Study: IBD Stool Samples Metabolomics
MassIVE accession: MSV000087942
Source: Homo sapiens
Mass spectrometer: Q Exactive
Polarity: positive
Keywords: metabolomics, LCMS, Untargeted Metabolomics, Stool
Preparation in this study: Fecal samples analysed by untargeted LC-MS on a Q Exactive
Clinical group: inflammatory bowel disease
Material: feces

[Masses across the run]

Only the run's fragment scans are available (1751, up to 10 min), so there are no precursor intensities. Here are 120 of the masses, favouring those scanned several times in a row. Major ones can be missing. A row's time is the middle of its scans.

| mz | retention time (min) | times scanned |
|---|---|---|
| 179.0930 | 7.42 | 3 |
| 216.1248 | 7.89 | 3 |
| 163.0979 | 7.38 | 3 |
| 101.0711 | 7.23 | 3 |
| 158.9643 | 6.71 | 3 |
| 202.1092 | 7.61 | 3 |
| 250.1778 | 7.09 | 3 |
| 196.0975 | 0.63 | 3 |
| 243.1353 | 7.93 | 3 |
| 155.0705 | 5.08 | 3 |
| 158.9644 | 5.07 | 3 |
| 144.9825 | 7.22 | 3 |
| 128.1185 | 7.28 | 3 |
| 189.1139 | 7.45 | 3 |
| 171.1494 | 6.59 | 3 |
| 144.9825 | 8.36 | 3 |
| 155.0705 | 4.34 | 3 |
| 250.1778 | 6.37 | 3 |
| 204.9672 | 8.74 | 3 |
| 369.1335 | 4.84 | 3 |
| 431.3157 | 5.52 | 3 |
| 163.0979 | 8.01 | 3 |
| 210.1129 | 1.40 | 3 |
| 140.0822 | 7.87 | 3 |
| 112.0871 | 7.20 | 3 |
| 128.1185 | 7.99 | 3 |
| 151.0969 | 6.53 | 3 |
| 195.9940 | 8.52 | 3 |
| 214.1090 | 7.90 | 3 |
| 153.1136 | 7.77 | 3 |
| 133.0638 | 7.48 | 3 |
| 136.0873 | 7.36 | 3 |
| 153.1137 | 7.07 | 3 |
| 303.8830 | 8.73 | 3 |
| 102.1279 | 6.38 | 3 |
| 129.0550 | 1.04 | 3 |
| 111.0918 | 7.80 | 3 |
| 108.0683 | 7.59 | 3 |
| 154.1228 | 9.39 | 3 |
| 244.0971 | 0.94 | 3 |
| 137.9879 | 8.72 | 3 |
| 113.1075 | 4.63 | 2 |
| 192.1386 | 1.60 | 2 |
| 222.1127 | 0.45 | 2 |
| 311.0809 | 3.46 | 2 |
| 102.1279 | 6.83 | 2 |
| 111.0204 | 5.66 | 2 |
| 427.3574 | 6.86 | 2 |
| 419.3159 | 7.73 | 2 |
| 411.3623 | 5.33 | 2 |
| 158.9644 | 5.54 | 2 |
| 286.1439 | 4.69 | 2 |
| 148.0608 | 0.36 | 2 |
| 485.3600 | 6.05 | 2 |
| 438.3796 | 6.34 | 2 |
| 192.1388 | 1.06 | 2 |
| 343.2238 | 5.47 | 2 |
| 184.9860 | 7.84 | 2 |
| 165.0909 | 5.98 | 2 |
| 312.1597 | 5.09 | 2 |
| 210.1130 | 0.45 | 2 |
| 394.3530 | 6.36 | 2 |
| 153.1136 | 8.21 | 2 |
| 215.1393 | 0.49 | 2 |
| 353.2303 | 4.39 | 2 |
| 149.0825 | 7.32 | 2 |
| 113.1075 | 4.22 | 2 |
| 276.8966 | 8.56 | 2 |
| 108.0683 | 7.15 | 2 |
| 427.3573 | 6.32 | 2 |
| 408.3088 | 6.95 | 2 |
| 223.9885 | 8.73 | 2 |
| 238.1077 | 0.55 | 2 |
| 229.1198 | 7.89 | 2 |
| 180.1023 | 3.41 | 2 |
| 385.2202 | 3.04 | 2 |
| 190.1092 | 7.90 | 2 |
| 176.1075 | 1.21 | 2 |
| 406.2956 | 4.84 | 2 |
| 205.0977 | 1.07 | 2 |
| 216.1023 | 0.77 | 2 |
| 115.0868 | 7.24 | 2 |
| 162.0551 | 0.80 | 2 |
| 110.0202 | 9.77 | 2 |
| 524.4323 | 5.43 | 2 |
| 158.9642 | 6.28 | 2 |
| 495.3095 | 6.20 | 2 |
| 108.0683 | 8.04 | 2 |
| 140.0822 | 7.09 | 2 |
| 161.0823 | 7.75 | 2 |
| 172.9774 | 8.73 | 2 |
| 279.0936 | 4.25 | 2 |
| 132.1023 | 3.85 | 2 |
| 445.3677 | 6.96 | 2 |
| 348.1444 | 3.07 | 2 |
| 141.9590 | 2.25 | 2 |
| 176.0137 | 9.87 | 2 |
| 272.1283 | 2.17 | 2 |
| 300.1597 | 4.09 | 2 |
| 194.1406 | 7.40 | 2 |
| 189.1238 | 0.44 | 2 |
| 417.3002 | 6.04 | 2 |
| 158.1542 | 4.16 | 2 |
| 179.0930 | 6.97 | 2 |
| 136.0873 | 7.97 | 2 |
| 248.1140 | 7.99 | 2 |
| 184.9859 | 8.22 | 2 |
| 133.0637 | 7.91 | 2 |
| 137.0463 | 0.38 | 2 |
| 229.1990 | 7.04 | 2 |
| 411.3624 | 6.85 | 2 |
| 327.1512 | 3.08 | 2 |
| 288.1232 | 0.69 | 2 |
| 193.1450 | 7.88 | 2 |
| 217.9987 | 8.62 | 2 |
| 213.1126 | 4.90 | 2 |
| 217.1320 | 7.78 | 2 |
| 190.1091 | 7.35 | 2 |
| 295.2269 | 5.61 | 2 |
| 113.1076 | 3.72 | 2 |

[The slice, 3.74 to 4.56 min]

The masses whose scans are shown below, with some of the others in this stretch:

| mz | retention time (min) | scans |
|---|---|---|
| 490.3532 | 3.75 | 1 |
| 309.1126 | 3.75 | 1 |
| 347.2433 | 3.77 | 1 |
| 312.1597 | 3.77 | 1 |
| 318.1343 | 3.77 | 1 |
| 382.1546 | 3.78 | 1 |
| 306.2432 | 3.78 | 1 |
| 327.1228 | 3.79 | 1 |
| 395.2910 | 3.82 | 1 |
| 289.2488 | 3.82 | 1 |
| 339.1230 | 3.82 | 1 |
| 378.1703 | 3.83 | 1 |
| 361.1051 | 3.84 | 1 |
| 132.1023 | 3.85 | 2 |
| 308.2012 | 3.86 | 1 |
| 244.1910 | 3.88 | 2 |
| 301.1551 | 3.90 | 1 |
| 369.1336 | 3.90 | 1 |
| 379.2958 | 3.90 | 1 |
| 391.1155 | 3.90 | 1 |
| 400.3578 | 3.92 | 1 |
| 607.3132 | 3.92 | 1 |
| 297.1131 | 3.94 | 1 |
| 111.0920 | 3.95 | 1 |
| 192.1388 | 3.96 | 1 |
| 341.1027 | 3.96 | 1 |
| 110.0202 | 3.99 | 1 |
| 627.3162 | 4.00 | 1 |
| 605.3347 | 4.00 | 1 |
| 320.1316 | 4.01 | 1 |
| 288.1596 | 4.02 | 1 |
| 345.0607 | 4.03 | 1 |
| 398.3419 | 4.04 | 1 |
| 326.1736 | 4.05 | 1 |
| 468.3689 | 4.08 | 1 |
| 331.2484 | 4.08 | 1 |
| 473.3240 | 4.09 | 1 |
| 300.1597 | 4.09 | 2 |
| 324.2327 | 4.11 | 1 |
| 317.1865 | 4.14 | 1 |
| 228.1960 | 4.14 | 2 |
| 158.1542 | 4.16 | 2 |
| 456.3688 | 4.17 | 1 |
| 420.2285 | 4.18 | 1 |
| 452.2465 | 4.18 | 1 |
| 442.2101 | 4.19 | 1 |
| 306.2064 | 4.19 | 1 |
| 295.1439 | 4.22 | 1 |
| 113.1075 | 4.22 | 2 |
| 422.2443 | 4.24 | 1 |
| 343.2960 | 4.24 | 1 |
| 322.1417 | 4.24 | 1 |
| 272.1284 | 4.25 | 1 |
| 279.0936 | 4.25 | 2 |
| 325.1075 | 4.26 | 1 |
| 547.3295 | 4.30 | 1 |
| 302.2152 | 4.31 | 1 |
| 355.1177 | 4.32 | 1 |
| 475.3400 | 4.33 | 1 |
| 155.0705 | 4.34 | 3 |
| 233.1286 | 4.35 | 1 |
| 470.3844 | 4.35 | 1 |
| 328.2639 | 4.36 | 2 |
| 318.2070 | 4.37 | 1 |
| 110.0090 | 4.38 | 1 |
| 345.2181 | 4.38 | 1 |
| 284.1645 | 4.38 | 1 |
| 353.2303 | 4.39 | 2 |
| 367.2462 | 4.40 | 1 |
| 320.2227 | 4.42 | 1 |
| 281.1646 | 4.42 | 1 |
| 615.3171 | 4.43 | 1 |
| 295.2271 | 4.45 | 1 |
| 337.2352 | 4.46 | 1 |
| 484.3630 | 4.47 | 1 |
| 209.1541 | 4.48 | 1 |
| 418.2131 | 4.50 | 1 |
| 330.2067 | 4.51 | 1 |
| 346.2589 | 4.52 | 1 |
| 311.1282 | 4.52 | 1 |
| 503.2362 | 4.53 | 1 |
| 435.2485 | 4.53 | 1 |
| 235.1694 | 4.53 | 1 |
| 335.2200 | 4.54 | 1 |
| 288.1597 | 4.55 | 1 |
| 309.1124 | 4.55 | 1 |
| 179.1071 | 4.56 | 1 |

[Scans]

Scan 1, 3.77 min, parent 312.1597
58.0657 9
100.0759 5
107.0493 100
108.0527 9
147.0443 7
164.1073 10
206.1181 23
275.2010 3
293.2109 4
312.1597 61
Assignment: Ion formula C19H22NO3+; adduct and structure open.
Peak assignments: 58.0657 C3H8N+ | 100.0759 C5H10NO+ | 107.0493 C7H7O+ | 147.0443 C9H7O2+ loss of C10H15NO | 164.1073 C10H14NO+ loss of C9H8O2 | 206.1181 C12H16NO2+ loss of C7H6O | 312.1597 precursor

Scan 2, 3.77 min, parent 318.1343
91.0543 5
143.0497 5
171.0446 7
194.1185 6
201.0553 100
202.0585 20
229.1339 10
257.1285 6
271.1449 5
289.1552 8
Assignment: Ion formula C17H20NO5+; adduct and structure open.
Peak assignments: 91.0543 C7H7+ | 143.0497 C10H7O+ loss of C7H13NO4 | 171.0446 C11H7O2+ loss of C6H13NO3 | 194.1185 C11H16NO2+ loss of C6H4O3 | 201.0553 C12H9O3+ loss of C5H11NO2

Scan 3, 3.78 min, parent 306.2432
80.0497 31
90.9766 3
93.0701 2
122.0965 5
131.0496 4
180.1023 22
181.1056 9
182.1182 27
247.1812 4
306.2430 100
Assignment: Ion formula C19H32NO2+; adduct and structure open.
Peak assignments: 80.0497 C5H6N+ | 93.0701 C7H9+ | 122.0965 C8H12N+ loss of C11H20O2 | 131.0496 C9H7O+ | 180.1023 C10H14NO2+ loss of C9H18 | 182.1182 C10H16NO2+ loss of C9H16 | 306.2430 precursor

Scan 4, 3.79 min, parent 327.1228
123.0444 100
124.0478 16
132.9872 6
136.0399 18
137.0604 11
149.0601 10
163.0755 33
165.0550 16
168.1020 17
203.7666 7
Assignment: Ion formula C19H19O5+; adduct and structure open.
Peak assignments: 123.0444 C7H7O2+ | 137.0604 C8H9O2+ loss of C11H10O3 | 149.0601 C9H9O2+ loss of C10H10O3 | 163.0755 C10H11O2+ loss of C9H8O3 | 165.0550 C9H9O3+ loss of C10H10O2

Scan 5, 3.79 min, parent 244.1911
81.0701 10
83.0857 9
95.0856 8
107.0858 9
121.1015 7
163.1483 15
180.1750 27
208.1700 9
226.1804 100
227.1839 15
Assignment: Likely formula C13H25NO3 ([M+H]+, ion C13H26NO3+). Class: Fatty Acyls.
Possible structures for C13H25NO3 [M+H]+ (probability): 13-amino-13-oxotridecanoic acid, NC(=O)CCCCCCCCCCCC(=O)O (in silico), p=0.21 | something else, p=0.79
Peak assignments: 81.0701 C6H9+ loss of C7H17NO3 | 83.0857 C6H11+ loss of C7H15NO3 | 95.0856 C7H11+ loss of C6H15NO3 | 107.0858 C8H11+ | 121.1015 C9H13+ | 163.1483 C12H19+ | 180.1750 C12H22N+ loss of CH2O2 + H2O | 208.1700 C13H22NO+ loss of 2 H2O | 226.1804 C13H24NO2+ loss of H2O

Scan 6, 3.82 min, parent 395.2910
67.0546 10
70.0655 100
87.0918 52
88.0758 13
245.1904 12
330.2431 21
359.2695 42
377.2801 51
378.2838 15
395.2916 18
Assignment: Likely formula C22H38N2O4 ([M+H]+, ion C22H39N2O4+).
Peak assignments: 67.0546 C5H7+ | 70.0655 C4H8N+ | 87.0918 C4H11N2+ | 88.0758 C4H10NO+ | 245.1904 C17H25O+ loss of C5H14N2O3 | 330.2431 C21H32NO2+ | 359.2695 C22H35N2O2+ loss of 2 H2O | 377.2801 C22H37N2O3+ loss of H2O | 395.2916 precursor

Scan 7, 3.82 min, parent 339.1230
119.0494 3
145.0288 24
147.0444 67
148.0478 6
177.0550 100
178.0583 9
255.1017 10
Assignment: C20H18O5, seen as [M+H]+. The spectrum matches Demethoxycurcumin, COc1cc(C=CC(=O)CC(=O)C=Cc2ccc(O)cc2)ccc1O (MSI level 2). (Phenylpropanoids and polyketides > Diarylheptanoids).
Peak assignments: 119.0494 C8H7O+ | 145.0288 C9H5O2+ loss of C11H14O3 | 147.0444 C9H7O2+ coumaroyl acylium | 177.0550 C10H9O3+ feruloyl acylium | 255.1017 C16H15O3+ loss of C4H4O2

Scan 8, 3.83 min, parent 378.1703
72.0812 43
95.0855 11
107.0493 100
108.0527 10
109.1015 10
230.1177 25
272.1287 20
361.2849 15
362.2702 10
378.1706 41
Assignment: Best ion formula, uncertain: C23H24NO4+.
Peak assignments: 72.0812 C4H10N+ | 95.0855 C7H11+ | 107.0493 C7H7O+ | 109.1015 C8H13+ | 230.1177 C14H16NO2+ loss of C9H8O2 | 272.1287 C16H18NO3+ loss of C7H6O | 378.1706 precursor

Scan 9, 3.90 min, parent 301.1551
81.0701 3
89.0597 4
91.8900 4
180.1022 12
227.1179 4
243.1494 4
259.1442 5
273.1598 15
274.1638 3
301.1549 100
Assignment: Ion formula C17H21N2O3+; adduct and structure open. Possibly formed in the source.
Peak assignments: 81.0701 C6H9+ | 180.1022 C10H14NO2+ loss of C7H7NO | 227.1179 C14H15N2O+ loss of C3H6O2 | 243.1494 C15H19N2O+ loss of C2H2O2 | 259.1442 C15H19N2O2+ loss of C2H2O | 273.1598 C16H21N2O2+ loss of CO | 301.1549 precursor

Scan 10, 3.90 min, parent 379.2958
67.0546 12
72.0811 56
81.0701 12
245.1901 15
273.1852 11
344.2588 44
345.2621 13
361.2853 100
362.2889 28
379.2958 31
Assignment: Likely formula C22H38N2O3 ([M+H]+, ion C22H39N2O3+).
Peak assignments: 67.0546 C5H7+ | 72.0811 C4H10N+ | 81.0701 C6H9+ | 245.1901 C17H25O+ loss of C5H14N2O2 | 344.2588 C22H34NO2+ loss of H2O + NH3 | 361.2853 C22H37N2O2+ loss of H2O | 379.2958 precursor

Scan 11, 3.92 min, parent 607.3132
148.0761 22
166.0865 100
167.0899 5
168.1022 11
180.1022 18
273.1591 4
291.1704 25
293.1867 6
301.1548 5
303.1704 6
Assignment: Ion formula C33H43N4O7+; adduct and structure open. Class: Tetrapyrroles and derivatives.
Peak assignments: 148.0761 C9H10NO+ | 166.0865 C9H12NO2+ | 168.1022 C9H14NO2+ | 180.1022 C10H14NO2+ | 291.1704 C16H23N2O3+ | 293.1867 C16H25N2O3+ | 301.1548 C17H21N2O3+ | 303.1704 C17H23N2O3+

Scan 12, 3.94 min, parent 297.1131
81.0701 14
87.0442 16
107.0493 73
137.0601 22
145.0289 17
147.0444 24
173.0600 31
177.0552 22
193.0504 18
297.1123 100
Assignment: Best ion formula, uncertain: C18H17O4+.
Possible structures for C18H16O4 [M+H]+ (probability): COc1cc(C=CC(=O)C=Cc2ccc(O)cc2)ccc1O, p=0.07 | COc1cc(C=CC(=O)C=Cc2cccc(O)c2)ccc1O, p=0.06 | something else, p=0.87
Peak assignments: 81.0701 C6H9+ | 87.0442 C4H7O2+ | 107.0493 C7H7O+ loss of C11H10O3 | 137.0601 C8H9O2+ loss of C10H8O2 | 145.0289 C9H5O2+ loss of C9H12O2 | 147.0444 C9H7O2+ loss of C9H10O2 | 173.0600 C11H9O2+ loss of C7H8O2 | 177.0552 C10H9O3+ loss of C8H8O | 193.0504 C10H9O4+ loss of C8H8 | 297.1123 precursor

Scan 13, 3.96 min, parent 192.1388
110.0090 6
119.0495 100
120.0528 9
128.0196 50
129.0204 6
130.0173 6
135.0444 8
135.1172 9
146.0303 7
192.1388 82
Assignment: Ion formula C12H18NO+; adduct and structure open. Class: Benzene and substituted derivatives.
Peak assignments: 119.0495 C8H7O+ loss of C4H11N | 135.1172 C10H15+ loss of C2H3NO | 192.1388 precursor

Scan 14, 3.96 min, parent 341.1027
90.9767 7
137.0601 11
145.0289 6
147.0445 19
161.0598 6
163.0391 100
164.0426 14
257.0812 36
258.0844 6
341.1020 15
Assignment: Likely formula C19H16O6 ([M+H]+, ion C19H17O6+).
Possible structures for C19H16O6 [M+H]+ (probability): tetrahydroxycurcumin, O=C(C=Cc1ccc(O)c(O)c1)CC(=O)C=Cc1ccc(O)c(O)c1, p=0.49 | O=C(C=Cc1cc(O)ccc1O)CC(=O)C=Cc1cccc(O)c1O, p=0.05 | O=C(C=Cc1ccc(O)c(O)c1)CC(=O)C=Cc1cc(O)ccc1O, p=0.04 | something else, p=0.42
Peak assignments: 137.0601 C8H9O2+ | 145.0289 C9H5O2+ loss of C10H12O4 | 147.0445 C9H7O2+ loss of C10H10O4 | 161.0598 C10H9O2+ loss of C9H8O4 | 163.0391 C9H7O3+ loss of C10H10O3 | 257.0812 C15H13O4+ loss of C4H4O2 | 341.1020 precursor

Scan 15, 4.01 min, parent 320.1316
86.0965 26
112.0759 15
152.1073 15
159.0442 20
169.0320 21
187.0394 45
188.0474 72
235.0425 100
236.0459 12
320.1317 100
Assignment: Likely formula C17H21NO3S ([M+H]+, ion C17H22NO3S+).
Peak assignments: 86.0965 C5H12N+ | 112.0759 C6H10NO+ | 152.1073 C9H14NO+ loss of C8H8O2S | 159.0442 C10H7O2+ loss of C7H15NOS | 169.0320 C8H9O2S+ loss of C9H13NO | 187.0394 C11H7O3+ loss of C6H15NS | 188.0474 C11H8O3+• | 235.0425 C12H11O3S+ loss of C5H11N | 320.1317 precursor

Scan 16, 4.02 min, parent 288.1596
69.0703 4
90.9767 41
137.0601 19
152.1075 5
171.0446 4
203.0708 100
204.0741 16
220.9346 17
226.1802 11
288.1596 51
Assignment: Ion formula C17H22NO3+; adduct and structure open. Class: Phenols.
Peak assignments: 69.0703 C5H9+ | 137.0601 C8H9O2+ loss of C9H13NO | 152.1075 C9H14NO+ loss of C8H8O2 | 171.0446 C11H7O2+ loss of C6H15NO | 203.0708 C12H11O3+ loss of C5H11N | 288.1596 precursor

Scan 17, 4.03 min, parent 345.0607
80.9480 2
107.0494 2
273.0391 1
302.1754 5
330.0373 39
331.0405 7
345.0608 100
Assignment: Likely formula C17H12O8 ([M+H]+, ion C17H13O8+). Class: Flavonoids.
Peak assignments: 107.0494 C7H7O+ | 330.0373 C16H10O8+• | 345.0608 precursor

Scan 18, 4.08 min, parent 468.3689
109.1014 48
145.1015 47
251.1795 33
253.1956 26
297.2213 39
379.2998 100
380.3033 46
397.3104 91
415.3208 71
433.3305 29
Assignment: Likely formula C27H46O5 ([M+NH4]+, ion C27H50NO5+). Class: Steroids and steroid derivatives.
Peak assignments: 109.1014 C8H13+ | 145.1015 C11H13+ | 251.1795 C19H23+ | 253.1956 C19H25+ | 379.2998 C27H39O+ | 397.3104 C27H41O2+ | 415.3208 C27H43O3+ loss of 2 H2O + NH3

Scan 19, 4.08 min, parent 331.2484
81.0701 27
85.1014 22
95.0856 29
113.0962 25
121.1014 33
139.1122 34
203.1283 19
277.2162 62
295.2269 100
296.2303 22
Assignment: Level 3: related to FA 18:1;O2, with +O (+15.9949 Da). 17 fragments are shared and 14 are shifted. That gives C18H34O5 ([M+H]+). The link is tentative.
Peak assignments: 81.0701 C6H9+ | 85.1014 C6H13+ | 95.0856 C7H11+ | 113.0962 C7H13O+ | 121.1014 C9H13+ | 139.1122 C9H15O+ loss of C9H20O4 | 203.1283 C10H19O4+ loss of C8H16O | 277.2162 C18H29O2+ loss of 3 H2O | 295.2269 C18H31O3+ loss of 2 H2O

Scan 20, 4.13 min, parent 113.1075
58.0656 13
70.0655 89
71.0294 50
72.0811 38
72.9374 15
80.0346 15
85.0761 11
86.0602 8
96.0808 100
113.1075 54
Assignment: Ion formula C6H13N2+; adduct and structure open.
Peak assignments: 58.0656 C3H8N+ loss of C3H5N | 70.0655 C4H8N+ loss of C2H5N | 72.0811 C4H10N+ loss of C2H3N | 85.0761 C4H9N2+ loss of C2H4 | 96.0808 C6H10N+ loss of NH3 | 113.1075 precursor

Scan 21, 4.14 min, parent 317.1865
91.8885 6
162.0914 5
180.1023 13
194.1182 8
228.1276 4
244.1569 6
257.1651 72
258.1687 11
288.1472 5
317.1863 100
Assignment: Likely formula C18H24N2O3 ([M+H]+, ion C18H25N2O3+). Class: Tetrapyrroles and derivatives.
Peak assignments: 162.0914 C10H12NO+ loss of C8H13NO2 | 180.1023 C10H14NO2+ loss of C8H11NO | 194.1182 C11H16NO2+ loss of C7H9NO | 257.1651 C16H21N2O+ loss of C2H4O2 | 317.1863 precursor

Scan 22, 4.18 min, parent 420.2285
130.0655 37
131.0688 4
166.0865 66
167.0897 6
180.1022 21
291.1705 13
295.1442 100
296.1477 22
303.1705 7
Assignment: Best ion formula, uncertain: C25H30N3O3+.
Peak assignments: 130.0655 C9H8N+ | 166.0865 C9H12NO2+ | 180.1022 C10H14NO2+ | 291.1705 C16H23N2O3+ loss of C9H7N | 295.1442 C18H19N2O2+ loss of C7H11NO | 303.1705 C17H23N2O3+ loss of C8H7N

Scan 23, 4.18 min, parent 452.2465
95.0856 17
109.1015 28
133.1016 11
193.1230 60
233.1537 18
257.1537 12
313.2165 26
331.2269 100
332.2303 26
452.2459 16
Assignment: Fragments with one fitting formula: 133.1016 C10H13+, 109.1015 C8H13+, 95.0856 C7H11+. Ranked ion formulas (unconfirmed): C24H38NO5S+ 0.40. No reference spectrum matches.

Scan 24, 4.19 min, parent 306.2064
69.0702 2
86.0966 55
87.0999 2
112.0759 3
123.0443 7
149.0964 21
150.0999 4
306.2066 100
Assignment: Likely formula C18H27NO3 ([M+H]+, ion C18H28NO3+). Class: Piperidines.
Possible structures for C18H27NO3 [M+H]+ (probability): O=C(CCCCCCc1ccc(O)c(O)c1)N1CCCCC1 (in silico), p=0.23 | something else, p=0.77
Peak assignments: 86.0966 C5H12N+ | 112.0759 C6H10NO+ loss of C12H18O2 | 123.0443 C7H7O2+ loss of C11H21NO | 149.0964 C10H13O+ loss of C8H15NO2 | 306.2066 precursor

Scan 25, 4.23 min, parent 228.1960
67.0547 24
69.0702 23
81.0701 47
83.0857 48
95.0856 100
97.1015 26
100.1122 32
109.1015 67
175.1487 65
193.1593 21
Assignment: Ion formula C13H26NO2+; adduct and structure open. Class: Fatty Acyls.
Peak assignments: 67.0547 C5H7+ loss of C8H19NO2 | 69.0702 C5H9+ loss of C8H17NO2 | 81.0701 C6H9+ loss of C7H17NO2 | 83.0857 C6H11+ loss of C7H15NO2 | 95.0856 C7H11+ loss of C6H15NO2 | 97.1015 C7H13+ loss of C6H13NO2 | 100.1122 C6H14N+ loss of C7H12O2 | 109.1015 C8H13+ loss of C5H13NO2 | 175.1487 C13H19+ loss of 2 H2O + NH3 | 193.1593 C13H21O+ loss of H2O + NH3

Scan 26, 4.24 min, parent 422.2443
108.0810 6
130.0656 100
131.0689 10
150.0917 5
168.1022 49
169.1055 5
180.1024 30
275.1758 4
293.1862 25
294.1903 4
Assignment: Likely formula C25H31N3O3 ([M+H]+, ion C25H32N3O3+).
Peak assignments: 108.0810 C7H10N+ | 130.0656 C9H8N+ | 150.0917 C9H12NO+ | 168.1022 C9H14NO2+ | 180.1024 C10H14NO2+ | 275.1758 C16H23N2O2+ loss of C9H9NO | 293.1862 C16H25N2O3+ loss of C9H7N

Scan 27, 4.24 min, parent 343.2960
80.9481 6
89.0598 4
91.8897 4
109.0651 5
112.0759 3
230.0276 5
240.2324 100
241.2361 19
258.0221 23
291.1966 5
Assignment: Ion formula C19H39N2O3+; adduct and structure open. Class: Carboxylic acids and derivatives.
Peak assignments: 109.0651 C7H9O+ | 240.2324 C15H30NO+ loss of C4H9NO2

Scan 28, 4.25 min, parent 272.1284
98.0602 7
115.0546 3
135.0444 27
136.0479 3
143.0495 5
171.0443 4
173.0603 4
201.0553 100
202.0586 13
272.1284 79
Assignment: Tentative: Piperyline (C16H17NO3, [M+H]+), c1c(C=CC=CC(=O)N2CCCC2)ccc2c1OCO2, or a close isomer. Belongs to Organoheterocyclic compounds / Benzodioxoles.
Peak assignments: 98.0602 C5H8NO+ loss of C11H10O2 | 115.0546 C9H7+ loss of C7H11NO3 | 135.0444 C8H7O2+ loss of C8H11NO | 143.0495 C10H7O+ loss of C6H11NO2 | 171.0443 C11H7O2+ loss of C5H11NO | 173.0603 C11H9O2+ loss of C5H9NO | 201.0553 C12H9O3+ loss of C4H9N | 272.1284 precursor

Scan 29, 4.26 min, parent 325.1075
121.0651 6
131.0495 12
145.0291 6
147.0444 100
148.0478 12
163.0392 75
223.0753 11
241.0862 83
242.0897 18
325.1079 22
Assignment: Ion formula C19H17O5+; adduct and structure open. Class: Diarylheptanoids.
Peak assignments: 121.0651 C8H9O+ | 131.0495 C9H7O+ loss of C10H10O4 | 145.0291 C9H5O2+ loss of C10H12O3 | 147.0444 C9H7O2+ loss of C10H10O3 | 163.0392 C9H7O3+ loss of C10H10O2 | 223.0753 C15H11O2+ loss of C4H6O3 | 241.0862 C15H13O3+ loss of C4H4O2 | 325.1079 precursor

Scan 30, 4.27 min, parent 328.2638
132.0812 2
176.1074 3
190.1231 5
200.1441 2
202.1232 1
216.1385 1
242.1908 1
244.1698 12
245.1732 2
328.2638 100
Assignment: Ion formula C22H34NO+; adduct and structure open.
Peak assignments: 132.0812 C9H10N+ loss of C13H24O | 176.1074 C11H14NO+ loss of C11H20 | 190.1231 C12H16NO+ loss of C10H18 | 200.1441 C14H18N+ loss of C8H16O | 202.1232 C13H16NO+ loss of C9H18 | 216.1385 C14H18NO+ loss of C8H16 | 242.1908 C17H24N+ loss of C5H10O | 244.1698 C16H22NO+ loss of C6H12 | 328.2638 precursor

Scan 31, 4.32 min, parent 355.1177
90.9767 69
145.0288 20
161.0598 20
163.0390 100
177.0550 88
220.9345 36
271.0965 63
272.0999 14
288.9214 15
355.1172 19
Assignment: Likely formula C20H18O6 ([M+H]+, ion C20H19O6+).
Possible structures for C20H18O6 [M+H]+ (probability): COc1cc(C=CC(=O)CC(=O)C=Cc2ccc(O)c(O)c2)ccc1O, p=0.45 | COc1cc(C=CC(=O)CC(=O)C=Cc2c(O)cccc2O)ccc1O, p=0.05 | something else, p=0.50
Peak assignments: 145.0288 C9H5O2+ | 161.0598 C10H9O2+ loss of C10H10O4 | 163.0390 C9H7O3+ loss of C11H12O3 | 177.0550 C10H9O3+ loss of C10H10O3 | 271.0965 C16H15O4+ loss of C4H4O2 | 355.1172 precursor

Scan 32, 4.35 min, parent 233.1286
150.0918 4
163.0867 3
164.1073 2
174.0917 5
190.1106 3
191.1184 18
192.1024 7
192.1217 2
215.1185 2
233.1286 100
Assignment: Ion formula C13H17N2O2+; adduct and structure open.
Peak assignments: 150.0918 C9H12NO+ loss of C4H5NO | 163.0867 C9H11N2O+ loss of C4H6O | 164.1073 C10H14NO+ loss of C3H3NO | 174.0917 C11H12NO+ loss of C2H5NO | 190.1106 C11H14N2O+• | 191.1184 C11H15N2O+ loss of C2H2O | 192.1024 C11H14NO2+ loss of C2H3N | 215.1185 C13H15N2O+ loss of H2O | 233.1286 precursor

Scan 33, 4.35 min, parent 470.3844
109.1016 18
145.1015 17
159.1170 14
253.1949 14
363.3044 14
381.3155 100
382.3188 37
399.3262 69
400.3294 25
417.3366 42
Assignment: Likely formula C27H48O5 ([M+NH4]+, ion C27H52NO5+). Class: Steroids and steroid derivatives.
Possible structures for C27H48O5 [M+NH4]+ (probability): 5beta-Bufol, CC(CCCC(C)(O)CO)C1CCC2C3C(O)CC4CC(O)CCC4(C)C3CC(O)C12C, p=0.14 | 5b-Cholestane-3a,7a,12a,24,25-pentol, CC(CCC(O)C(C)(C)O)C1CCC2C3C(O)CC4CC(O)CCC4(C)C3CC(O)C12C, p=0.08 | 5b-Cholestane-3a,7a,12a,23R,25-pentol, CC(CC(O)CC(C)(C)O)C1CCC2C3C(O)CC4CC(O)CCC4(C)C3CC(O)C12C, p=0.05 | 5beta-cholestane-3alpha,7alpha,12alpha,24,26-pentol, CC(CO)C(O)CCC(C)C1CCC2C3C(O)CC4CC(O)CCC4(C)C3CC(O)C12C, p=0.04 | something else, p=0.69
Peak assignments: 109.1016 C8H13+ | 145.1015 C11H13+ | 159.1170 C12H15+ | 253.1949 C19H25+ | 381.3155 C27H41O+ | 399.3262 C27H43O2+ | 417.3366 C27H45O3+ loss of 2 H2O + NH3

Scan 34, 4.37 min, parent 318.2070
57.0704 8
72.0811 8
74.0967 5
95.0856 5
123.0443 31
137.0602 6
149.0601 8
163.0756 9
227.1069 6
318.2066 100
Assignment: Ion formula C19H28NO3+; adduct and structure open. Class: Phenols.
Peak assignments: 57.0704 C4H9+ | 72.0811 C4H10N+ | 74.0967 C4H12N+ | 95.0856 C7H11+ | 123.0443 C7H7O2+ loss of C12H21NO | 137.0602 C8H9O2+ loss of C11H19NO | 149.0601 C9H9O2+ loss of C10H19NO | 163.0756 C10H11O2+ loss of C9H17NO | 318.2066 precursor

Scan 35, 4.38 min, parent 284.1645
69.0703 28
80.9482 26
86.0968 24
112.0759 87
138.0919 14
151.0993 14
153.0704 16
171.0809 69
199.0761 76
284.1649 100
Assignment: Likely formula C18H21NO2 ([M+H]+, ion C18H22NO2+).
Possible structures for C18H21NO2 [M+H]+ (probability): O=C(C=CC=CC=Cc1ccc(O)cc1)N1CCCCC1 (in silico), p=0.14 | something else, p=0.86
Peak assignments: 69.0703 C5H9+ | 86.0968 C5H12N+ loss of C13H10O2 | 112.0759 C6H10NO+ loss of C12H12O | 138.0919 C8H12NO+ loss of C10H10O | 151.0993 C9H13NO+• | 153.0704 C12H9+ loss of C6H13NO2 | 171.0809 C12H11O+ loss of C6H11NO | 199.0761 C13H11O2+ loss of C5H11N | 284.1649 precursor

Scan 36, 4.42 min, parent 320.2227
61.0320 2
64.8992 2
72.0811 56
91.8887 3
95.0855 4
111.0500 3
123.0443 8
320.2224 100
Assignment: Likely formula C19H29NO3 ([M+H]+, ion C19H30NO3+). Class: Phenols.
Possible structures for C19H29NO3 [M+H]+ (probability): 9-(3,4-dihydroxyphenyl)-1-pyrrolidin-1-ylnonan-1-one, O=C(CCCCCCCCc1ccc(O)c(O)c1)N1CCCC1, p=0.48 | something else, p=0.52
Peak assignments: 72.0811 C4H10N+ | 95.0855 C7H11+ | 123.0443 C7H7O2+ loss of C12H23NO | 320.2224 precursor

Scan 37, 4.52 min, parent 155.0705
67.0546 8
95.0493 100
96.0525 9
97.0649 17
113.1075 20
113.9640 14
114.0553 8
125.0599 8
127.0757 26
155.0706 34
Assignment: Ion formula C8H11O3+; adduct and structure open.
Peak assignments: 67.0546 C5H7+ loss of C3H4O3 | 95.0493 C6H7O+ loss of C2H4O2 | 97.0649 C6H9O+ loss of C2H2O2 | 125.0599 C7H9O2+ loss of CH2O | 127.0757 C7H11O2+ loss of CO | 155.0706 precursor

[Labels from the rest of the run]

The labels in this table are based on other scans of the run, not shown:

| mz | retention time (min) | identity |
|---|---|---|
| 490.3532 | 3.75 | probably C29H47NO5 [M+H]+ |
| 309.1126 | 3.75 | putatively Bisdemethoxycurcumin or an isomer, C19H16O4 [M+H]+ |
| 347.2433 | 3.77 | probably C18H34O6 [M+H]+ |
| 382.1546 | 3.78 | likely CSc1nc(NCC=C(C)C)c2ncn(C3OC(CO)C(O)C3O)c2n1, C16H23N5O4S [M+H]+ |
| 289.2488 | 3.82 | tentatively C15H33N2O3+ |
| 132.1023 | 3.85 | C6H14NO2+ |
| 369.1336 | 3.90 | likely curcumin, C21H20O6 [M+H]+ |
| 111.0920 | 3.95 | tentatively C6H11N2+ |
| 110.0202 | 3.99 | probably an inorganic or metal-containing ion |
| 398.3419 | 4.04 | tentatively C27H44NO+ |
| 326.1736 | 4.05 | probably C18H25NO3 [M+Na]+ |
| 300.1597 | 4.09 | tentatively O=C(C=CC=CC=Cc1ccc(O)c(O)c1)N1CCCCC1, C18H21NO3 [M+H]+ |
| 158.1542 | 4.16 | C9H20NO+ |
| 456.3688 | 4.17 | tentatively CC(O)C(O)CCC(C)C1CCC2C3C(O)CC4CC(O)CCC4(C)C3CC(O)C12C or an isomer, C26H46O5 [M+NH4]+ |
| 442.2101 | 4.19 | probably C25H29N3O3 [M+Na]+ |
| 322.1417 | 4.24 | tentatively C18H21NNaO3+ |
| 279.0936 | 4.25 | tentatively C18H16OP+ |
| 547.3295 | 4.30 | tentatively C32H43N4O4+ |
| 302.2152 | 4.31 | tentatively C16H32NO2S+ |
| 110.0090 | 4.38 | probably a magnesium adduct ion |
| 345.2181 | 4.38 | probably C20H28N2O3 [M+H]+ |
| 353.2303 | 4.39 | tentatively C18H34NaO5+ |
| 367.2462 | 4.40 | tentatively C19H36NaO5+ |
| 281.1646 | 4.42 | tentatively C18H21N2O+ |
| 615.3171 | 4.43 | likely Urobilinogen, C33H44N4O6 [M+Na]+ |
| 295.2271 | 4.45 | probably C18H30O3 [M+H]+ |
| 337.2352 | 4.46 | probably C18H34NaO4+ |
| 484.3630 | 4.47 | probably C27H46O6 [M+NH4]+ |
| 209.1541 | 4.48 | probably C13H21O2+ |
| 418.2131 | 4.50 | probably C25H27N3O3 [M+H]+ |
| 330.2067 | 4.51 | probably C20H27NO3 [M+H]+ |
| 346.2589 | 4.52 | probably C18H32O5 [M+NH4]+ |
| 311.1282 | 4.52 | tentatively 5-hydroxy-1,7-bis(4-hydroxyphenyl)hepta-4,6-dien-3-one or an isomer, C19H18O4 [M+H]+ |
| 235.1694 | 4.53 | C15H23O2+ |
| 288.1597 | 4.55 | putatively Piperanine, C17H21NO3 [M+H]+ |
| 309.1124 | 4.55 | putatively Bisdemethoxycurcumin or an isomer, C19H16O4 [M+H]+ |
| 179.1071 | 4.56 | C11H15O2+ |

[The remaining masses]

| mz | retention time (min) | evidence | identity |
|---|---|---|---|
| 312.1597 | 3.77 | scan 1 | C19H22NO3+ |
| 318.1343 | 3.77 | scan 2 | C17H20NO5+ |
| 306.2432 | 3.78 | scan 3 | C19H32NO2+ |
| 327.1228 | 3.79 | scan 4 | C19H19O5+ |
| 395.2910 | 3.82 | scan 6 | probably C22H38N2O4 [M+H]+ |
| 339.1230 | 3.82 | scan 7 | putatively Demethoxycurcumin, C20H18O5 [M+H]+ |
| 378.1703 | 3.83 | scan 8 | tentatively C23H24NO4+ |
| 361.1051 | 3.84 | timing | probably [M+Na]+ of the molecule that gives 339.1230 (putatively Demethoxycurcumin) |
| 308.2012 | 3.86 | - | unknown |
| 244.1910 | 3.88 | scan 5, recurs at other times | probably C13H25NO3 [M+H]+ (perhaps background, or a peak's tail) |
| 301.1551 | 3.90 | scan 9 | C17H21N2O3+ |
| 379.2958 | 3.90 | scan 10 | probably C22H38N2O3 [M+H]+ |
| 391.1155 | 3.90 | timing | probably [M+Na]+ of the molecule that gives 369.1336 (likely curcumin) |
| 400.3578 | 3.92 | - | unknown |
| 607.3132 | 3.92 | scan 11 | C33H43N4O7+ |
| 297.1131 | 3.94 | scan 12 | tentatively C18H17O4+ |
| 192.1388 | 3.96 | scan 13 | C12H18NO+ |
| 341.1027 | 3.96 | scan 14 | probably C19H16O6 [M+H]+ |
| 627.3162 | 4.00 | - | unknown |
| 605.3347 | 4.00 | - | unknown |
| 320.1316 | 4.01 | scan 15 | probably C17H21NO3S [M+H]+ |
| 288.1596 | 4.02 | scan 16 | C17H22NO3+ |
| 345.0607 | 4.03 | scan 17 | probably C17H12O8 [M+H]+ |
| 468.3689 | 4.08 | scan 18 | probably C27H46O5 [M+NH4]+ |
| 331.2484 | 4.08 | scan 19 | probably C18H34O5 [M+H]+ |
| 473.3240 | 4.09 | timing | probably [M+Na]+ of the molecule that gives 468.3689 (C27H46O5) |
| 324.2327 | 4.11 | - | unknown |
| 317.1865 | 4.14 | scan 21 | probably C18H24N2O3 [M+H]+ |
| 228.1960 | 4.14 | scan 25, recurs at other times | C13H26NO2+ (perhaps background, or a peak's tail) |
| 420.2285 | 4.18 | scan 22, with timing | probably [M+H]+ of the molecule that gives 442.2101 (C25H29N3O3) |
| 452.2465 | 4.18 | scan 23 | unknown |
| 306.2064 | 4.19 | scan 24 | probably C18H27NO3 [M+H]+ |
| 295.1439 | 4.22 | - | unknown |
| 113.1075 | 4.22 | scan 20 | C6H13N2+ |
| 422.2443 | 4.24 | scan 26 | probably C25H31N3O3 [M+H]+ |
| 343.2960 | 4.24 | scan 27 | C19H39N2O3+ |
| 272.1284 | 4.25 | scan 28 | tentatively Piperyline or an isomer, C16H17NO3 [M+H]+ |
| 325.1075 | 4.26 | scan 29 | C19H17O5+ |
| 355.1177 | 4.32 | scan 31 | probably C20H18O6 [M+H]+ |
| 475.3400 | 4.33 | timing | probably [M+Na]+ of the molecule that gives 470.3844 (C27H48O5) |
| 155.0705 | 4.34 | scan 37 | C8H11O3+ |
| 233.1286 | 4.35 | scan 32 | C13H17N2O2+ |
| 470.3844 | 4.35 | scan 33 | probably C27H48O5 [M+NH4]+ |
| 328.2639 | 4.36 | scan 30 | C22H34NO+ |
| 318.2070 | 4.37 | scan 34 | C19H28NO3+ |
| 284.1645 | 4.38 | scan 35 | probably C18H21NO2 [M+H]+ |
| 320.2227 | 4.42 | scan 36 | probably C19H29NO3 [M+H]+ |
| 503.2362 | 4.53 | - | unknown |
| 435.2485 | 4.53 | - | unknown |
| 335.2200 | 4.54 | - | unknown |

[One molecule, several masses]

- At 3.82 min, 2 masses probably come from one molecule, putatively Demethoxycurcumin (C20H18O5): 339.1230 [M+H]+ and 361.1051 [M+Na]+.
- At 3.90 min, 2 masses probably come from one molecule, likely curcumin (C21H20O6): 369.1336 [M+H]+ and 391.1155 [M+Na]+.
- At 4.08 min, 2 masses probably come from one molecule, C27H46O5: 468.3689 [M+NH4]+ and 473.3240 [M+Na]+.
- At 4.19 min, 2 masses probably come from one molecule, C25H29N3O3: 442.2101 [M+Na]+ and 420.2285 [M+H]+.
- At 4.35 min, 2 masses probably come from one molecule, C27H48O5: 470.3844 [M+NH4]+ and 475.3400 [M+Na]+.